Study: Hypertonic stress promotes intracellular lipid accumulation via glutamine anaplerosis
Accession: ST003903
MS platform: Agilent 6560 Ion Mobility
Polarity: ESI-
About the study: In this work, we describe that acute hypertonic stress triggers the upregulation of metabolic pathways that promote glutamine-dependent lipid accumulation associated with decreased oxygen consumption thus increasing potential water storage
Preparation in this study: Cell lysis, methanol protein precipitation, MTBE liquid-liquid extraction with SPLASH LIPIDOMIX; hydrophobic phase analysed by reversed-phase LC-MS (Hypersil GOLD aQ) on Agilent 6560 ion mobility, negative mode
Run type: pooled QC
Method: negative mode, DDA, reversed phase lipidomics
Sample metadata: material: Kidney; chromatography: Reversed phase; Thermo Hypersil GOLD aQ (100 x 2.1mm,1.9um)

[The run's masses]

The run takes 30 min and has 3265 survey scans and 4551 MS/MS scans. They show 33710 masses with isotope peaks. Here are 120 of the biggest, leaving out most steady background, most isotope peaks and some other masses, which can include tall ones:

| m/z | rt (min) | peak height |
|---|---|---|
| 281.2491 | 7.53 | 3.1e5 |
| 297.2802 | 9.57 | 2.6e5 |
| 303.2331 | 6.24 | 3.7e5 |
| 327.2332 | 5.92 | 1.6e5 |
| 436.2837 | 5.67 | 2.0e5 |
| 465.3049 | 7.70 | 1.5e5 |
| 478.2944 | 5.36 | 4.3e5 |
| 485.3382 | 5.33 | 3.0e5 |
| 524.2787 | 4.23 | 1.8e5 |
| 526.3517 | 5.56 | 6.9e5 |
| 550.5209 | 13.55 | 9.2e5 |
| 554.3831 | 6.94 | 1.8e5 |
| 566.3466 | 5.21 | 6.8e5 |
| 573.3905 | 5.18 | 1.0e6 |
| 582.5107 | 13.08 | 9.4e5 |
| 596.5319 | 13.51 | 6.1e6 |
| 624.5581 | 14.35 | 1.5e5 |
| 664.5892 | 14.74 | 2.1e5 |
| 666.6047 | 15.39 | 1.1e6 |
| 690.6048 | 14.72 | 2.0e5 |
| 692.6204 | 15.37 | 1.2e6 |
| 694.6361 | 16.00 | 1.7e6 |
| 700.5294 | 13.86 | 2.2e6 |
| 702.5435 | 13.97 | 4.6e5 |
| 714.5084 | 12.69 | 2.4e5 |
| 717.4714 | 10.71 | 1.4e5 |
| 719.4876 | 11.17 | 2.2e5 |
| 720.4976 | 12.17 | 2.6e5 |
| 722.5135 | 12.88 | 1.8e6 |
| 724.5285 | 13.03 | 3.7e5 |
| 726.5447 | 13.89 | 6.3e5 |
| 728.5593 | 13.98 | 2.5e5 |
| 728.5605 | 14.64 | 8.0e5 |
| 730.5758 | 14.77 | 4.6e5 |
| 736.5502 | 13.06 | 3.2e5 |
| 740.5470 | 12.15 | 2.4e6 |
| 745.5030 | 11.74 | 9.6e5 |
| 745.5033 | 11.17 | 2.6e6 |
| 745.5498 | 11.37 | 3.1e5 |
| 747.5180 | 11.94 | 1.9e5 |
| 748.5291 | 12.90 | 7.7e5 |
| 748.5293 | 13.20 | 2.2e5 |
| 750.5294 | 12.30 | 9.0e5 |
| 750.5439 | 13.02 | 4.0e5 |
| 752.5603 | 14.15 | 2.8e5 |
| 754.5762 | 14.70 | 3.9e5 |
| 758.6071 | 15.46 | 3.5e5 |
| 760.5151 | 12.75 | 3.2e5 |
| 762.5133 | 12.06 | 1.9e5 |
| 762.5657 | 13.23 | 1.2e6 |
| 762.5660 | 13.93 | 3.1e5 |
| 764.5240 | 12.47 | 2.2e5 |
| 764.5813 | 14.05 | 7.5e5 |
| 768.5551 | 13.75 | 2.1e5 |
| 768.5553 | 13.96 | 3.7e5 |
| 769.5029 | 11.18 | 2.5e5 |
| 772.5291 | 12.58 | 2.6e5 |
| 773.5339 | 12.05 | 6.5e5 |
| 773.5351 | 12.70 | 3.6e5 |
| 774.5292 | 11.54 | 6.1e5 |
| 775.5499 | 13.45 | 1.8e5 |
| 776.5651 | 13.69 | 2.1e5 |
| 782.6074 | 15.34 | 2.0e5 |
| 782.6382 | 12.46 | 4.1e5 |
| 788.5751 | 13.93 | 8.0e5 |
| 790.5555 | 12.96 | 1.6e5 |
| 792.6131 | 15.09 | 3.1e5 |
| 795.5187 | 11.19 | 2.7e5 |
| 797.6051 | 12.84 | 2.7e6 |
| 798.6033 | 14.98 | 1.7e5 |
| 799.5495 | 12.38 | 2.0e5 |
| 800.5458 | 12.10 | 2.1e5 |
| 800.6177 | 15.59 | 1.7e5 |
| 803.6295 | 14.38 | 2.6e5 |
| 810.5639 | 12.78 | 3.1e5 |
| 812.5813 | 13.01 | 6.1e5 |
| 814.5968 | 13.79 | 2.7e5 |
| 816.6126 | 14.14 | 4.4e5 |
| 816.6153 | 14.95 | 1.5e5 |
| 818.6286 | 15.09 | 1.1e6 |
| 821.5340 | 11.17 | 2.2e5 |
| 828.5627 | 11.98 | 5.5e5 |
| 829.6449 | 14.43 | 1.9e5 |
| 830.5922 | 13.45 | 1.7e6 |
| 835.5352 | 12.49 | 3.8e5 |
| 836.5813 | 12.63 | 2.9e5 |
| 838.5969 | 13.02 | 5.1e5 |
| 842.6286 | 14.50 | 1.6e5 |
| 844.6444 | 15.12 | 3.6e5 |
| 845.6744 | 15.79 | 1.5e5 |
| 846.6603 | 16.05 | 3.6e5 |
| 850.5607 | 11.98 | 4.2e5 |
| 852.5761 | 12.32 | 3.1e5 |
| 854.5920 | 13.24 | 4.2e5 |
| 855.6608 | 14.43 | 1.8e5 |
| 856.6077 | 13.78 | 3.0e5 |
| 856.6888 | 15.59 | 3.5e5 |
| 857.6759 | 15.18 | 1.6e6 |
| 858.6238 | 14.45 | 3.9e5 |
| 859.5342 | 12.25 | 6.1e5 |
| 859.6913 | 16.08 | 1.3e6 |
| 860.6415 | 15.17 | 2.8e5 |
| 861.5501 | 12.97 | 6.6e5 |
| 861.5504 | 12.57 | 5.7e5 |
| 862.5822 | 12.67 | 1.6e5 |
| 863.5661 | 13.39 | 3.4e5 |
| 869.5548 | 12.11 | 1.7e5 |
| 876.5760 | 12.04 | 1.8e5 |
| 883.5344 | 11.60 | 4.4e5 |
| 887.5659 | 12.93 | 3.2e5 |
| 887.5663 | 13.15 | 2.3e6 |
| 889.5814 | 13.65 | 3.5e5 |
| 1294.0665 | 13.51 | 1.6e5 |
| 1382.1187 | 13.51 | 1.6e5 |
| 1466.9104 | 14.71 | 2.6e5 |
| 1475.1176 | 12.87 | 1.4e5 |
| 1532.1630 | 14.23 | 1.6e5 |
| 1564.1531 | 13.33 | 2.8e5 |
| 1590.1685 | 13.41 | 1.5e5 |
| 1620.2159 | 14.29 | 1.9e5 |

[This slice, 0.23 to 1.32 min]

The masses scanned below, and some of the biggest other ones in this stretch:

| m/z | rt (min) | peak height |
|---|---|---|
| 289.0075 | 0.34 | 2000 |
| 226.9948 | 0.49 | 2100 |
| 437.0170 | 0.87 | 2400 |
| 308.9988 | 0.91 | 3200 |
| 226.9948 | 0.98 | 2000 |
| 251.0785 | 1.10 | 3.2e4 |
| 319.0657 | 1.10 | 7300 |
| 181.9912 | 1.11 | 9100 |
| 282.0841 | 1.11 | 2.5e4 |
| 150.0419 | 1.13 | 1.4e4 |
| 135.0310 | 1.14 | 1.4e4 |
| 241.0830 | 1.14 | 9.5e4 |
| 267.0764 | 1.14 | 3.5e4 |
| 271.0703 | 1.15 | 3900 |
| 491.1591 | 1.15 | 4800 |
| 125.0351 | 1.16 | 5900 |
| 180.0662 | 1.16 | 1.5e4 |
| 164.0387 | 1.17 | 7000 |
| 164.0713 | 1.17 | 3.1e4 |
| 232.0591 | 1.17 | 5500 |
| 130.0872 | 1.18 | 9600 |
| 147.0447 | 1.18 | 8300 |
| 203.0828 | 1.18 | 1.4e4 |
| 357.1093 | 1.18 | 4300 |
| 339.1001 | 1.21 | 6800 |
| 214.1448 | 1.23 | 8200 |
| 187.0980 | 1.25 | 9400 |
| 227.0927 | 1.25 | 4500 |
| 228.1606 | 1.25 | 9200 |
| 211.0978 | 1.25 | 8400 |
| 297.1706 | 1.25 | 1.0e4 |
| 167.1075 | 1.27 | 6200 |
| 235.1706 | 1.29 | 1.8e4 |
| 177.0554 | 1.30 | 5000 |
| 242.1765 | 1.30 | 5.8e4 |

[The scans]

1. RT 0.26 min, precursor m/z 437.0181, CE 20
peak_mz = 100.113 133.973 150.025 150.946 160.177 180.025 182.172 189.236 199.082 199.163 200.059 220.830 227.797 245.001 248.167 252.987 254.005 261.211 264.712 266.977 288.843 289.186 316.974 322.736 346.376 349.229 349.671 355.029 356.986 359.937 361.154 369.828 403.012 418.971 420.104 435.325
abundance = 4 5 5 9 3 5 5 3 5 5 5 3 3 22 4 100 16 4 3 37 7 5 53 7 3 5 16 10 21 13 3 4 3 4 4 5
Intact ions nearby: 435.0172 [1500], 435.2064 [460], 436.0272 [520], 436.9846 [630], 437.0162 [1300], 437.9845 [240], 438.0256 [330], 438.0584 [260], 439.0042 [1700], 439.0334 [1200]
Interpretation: Candidate ion formulas, none certain: C18H18BrN2O4S- 0.26.

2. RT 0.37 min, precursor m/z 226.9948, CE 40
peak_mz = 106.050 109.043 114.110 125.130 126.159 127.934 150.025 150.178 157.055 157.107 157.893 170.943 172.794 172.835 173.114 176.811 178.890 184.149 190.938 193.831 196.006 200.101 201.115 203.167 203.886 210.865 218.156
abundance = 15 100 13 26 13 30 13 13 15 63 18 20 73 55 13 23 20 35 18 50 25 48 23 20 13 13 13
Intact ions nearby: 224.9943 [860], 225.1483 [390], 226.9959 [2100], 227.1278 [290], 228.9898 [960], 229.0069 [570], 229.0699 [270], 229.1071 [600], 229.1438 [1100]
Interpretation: Best ion formula, uncertain: C7H3N2O7-. Much of the strong signal is not assigned to this ion.

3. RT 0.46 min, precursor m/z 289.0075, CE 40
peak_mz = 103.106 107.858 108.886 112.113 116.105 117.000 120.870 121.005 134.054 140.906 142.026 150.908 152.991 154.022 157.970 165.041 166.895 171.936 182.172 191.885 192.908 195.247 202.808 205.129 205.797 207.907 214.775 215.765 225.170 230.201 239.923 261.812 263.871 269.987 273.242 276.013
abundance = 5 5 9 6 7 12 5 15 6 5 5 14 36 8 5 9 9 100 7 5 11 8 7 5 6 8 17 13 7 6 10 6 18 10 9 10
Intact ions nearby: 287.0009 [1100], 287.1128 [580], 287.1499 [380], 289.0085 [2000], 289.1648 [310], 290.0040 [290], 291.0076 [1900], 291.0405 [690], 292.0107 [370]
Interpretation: No confident match or formula.

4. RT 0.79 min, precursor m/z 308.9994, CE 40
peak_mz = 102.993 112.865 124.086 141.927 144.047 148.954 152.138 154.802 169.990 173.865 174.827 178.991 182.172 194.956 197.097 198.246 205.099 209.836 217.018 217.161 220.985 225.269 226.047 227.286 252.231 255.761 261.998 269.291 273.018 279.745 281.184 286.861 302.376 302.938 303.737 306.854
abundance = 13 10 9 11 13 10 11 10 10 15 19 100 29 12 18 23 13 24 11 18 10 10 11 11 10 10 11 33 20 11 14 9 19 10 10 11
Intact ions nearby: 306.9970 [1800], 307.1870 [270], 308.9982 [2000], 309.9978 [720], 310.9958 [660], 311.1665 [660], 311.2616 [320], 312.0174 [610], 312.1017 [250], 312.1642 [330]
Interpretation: Best ion formula, uncertain: C14H10ClO4S-. Much of the strong signal is not assigned to this ion.

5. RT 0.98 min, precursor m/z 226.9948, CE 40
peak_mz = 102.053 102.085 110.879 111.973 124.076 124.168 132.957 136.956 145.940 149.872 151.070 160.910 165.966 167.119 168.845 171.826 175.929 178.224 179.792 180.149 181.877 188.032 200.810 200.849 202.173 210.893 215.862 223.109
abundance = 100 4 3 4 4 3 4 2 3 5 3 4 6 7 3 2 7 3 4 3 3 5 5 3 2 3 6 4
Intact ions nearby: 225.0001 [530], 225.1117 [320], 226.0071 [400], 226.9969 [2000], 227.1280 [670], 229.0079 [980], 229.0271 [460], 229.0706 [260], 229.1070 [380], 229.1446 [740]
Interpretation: Best ion formula, uncertain: C7H3N2O7-. Much of the strong signal is not assigned to this ion.

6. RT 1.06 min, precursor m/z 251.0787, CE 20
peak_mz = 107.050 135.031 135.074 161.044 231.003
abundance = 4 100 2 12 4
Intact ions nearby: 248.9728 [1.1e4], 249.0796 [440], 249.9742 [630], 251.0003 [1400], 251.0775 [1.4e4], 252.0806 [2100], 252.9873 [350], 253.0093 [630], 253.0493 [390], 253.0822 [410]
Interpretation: [M-H]- of C10H12N4O4; a weak lead is Deoxyinosine, O=c1[nH]cnc2c1ncn2C1CC(O)C(CO)O1 or something close to it. (p = 0.62).
Ranked candidates for C10H12N4O4 [M-H]-: Deoxyinosine, O=c1[nH]cnc2c1ncn2C1CC(O)C(CO)O1, p=0.41 | O=c1[nH]cnc2c1ncn2C1OC(CO)CC1O, p=0.10 | 9-(2,3,4-trihydroxycyclopentyl)-1H-purin-6-one, O=c1[nH]cnc2c1ncn2C1CC(O)C(O)C1O, p=0.06 | O=c1[nH]cnc2c1cnn2C1CC(O)C(CO)O1, p=0.06 | O=c1[nH]cnc2c1ncn2C1COC(CO)C1O, p=0.05 | none of these, p=0.32
Peaks: 135.031 C5H3N4O- | 107.050 C7H7O-

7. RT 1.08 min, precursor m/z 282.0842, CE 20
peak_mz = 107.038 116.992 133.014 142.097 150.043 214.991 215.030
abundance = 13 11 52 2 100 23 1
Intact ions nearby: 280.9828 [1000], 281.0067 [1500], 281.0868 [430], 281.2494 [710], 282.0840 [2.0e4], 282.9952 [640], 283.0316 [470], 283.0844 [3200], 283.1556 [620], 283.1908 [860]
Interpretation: [M-H]- of C10H13N5O5; best candidate, uncertain: Guanosine, Nc1nc2c(ncn2C2OC(CO)C(O)C2O)c(=O)[nH]1. (p = 0.63).
Ranked candidates for C10H13N5O5 [M-H]-: Guanosine, Nc1nc2c(ncn2C2OC(CO)C(O)C2O)c(=O)[nH]1, p=0.63 | Crotonoside, Nc1nc(O)nc2c1ncn2C1OC(CO)C(O)C1O, p=0.06 | none of these, p=0.31
Peaks: 150.043 C7H6N2O2-• | 133.014 C4H5O5- | 107.038 C6H5NO-•

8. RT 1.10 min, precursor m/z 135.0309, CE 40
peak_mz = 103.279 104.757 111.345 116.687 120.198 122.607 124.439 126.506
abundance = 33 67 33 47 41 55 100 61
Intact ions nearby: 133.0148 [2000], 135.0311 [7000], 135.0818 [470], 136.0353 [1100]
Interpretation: Elutes with scan 6, whose fragments include this mass, so it may be a piece broken off in the ion source. From this scan alone: The ion is C5H3N4O-. Possibly formed in the source. Much of the strong signal is not assigned to this ion.

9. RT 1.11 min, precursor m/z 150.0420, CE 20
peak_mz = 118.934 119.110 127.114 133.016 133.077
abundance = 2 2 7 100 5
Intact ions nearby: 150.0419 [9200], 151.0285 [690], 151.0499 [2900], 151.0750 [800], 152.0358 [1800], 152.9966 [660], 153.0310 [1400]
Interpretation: The ion is C5H4N5O-. Possibly formed in the source. (p = 1.00)

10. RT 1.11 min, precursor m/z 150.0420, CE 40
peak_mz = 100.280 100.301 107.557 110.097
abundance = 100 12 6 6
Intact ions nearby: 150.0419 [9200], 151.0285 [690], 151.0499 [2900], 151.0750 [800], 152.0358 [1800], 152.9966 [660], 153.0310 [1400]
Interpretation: The ion is C5H4N5O-. Possibly formed in the source. Much of the strong signal is not assigned to this ion.

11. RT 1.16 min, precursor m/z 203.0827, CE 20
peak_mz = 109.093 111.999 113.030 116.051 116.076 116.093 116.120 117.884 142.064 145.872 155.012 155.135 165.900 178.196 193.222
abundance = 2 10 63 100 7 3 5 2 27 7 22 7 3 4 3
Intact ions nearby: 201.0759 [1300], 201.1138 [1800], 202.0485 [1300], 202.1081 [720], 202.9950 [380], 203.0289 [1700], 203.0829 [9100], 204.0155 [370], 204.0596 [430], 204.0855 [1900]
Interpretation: [M-H]- of C11H12N2O2; a weak lead is Tryptophan, NC(Cc1c[nH]c2ccccc12)C(=O)O or something close to it. Much of the strong signal is not assigned to this ion.

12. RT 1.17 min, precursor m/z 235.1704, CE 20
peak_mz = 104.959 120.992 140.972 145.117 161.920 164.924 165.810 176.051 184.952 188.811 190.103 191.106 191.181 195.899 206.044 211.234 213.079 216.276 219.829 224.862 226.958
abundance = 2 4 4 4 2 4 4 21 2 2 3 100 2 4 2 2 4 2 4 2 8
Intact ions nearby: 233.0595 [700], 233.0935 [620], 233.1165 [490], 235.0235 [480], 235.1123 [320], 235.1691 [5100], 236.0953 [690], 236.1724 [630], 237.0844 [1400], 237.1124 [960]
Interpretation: The ion is C15H23O2-.

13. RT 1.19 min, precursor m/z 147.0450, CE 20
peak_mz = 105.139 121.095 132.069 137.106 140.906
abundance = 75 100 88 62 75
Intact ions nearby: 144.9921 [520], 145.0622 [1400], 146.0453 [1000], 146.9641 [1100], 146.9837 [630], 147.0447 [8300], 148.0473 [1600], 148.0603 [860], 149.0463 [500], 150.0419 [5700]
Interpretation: The ion is C9H7O2-. Much of the strong signal is not assigned to this ion.

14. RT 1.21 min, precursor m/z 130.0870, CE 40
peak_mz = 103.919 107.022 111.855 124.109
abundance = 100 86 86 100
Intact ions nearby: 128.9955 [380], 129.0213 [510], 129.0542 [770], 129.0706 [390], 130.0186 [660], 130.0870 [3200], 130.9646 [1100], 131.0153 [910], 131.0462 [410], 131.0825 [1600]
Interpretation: Best ion formula, uncertain: C6H12NO2-. Much of the strong signal is not assigned to this ion.

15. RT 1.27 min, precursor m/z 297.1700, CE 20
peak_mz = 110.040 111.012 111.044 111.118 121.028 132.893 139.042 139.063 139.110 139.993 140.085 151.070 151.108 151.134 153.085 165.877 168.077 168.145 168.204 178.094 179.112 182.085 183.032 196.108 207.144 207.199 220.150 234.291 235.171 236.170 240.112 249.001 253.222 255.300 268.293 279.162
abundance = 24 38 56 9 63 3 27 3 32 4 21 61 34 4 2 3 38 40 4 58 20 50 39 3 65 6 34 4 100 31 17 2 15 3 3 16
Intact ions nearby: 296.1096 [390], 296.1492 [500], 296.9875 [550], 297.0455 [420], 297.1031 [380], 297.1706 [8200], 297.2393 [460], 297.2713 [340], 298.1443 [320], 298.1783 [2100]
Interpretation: Unassigned.

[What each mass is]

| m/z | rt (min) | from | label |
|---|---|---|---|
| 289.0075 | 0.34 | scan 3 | no label |
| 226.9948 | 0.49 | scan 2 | tentatively C7H3N2O7- (the spectrum may be mixed) |
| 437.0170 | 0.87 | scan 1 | no label |
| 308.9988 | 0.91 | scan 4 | tentatively C14H10ClO4S- (the spectrum may be mixed) |
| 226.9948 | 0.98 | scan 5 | tentatively C7H3N2O7- (the spectrum may be mixed) |
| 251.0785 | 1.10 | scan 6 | tentatively Deoxyinosine or an isomer, C10H12N4O4 [M-H]- |
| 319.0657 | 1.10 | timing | probably [M-H+HCOONa]- of the molecule that gives 251.0785 (tentatively Deoxyinosine or an isomer) |
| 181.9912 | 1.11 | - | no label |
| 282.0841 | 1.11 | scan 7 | tentatively Guanosine, C10H13N5O5 [M-H]- |
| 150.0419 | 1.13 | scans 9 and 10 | C5H4N5O- |
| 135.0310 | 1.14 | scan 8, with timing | C5H3N4O-, probably an in-source fragment of the molecule that gives 251.0785 (tentatively Deoxyinosine or an isomer) |
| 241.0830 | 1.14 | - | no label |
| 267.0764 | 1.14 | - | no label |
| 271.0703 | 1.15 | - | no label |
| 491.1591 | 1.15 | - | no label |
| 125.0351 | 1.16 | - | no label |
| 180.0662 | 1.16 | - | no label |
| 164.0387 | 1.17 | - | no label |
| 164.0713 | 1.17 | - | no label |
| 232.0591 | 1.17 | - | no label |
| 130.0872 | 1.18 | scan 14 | tentatively C6H12NO2- (the spectrum may be mixed) |
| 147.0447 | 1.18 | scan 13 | probably C9H7O2- (the spectrum may be mixed) |
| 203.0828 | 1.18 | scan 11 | tentatively Tryptophan or an isomer, C11H12N2O2 [M-H]- (the spectrum may be mixed) |
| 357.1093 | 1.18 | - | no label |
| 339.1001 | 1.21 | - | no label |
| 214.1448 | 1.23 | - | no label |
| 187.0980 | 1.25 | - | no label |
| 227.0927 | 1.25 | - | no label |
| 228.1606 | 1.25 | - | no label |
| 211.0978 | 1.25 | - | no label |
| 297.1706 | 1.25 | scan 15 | no label |
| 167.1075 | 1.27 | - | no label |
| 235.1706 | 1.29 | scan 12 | probably C15H23O2- |
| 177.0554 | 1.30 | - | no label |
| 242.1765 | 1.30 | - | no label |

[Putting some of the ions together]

- At 1.10 min, 3 masses probably come from one molecule, tentatively Deoxyinosine or an isomer (C10H12N4O4): 251.0785 [M-H]-, 319.0657 [M-H+HCOONa]- and 135.0310 fragment.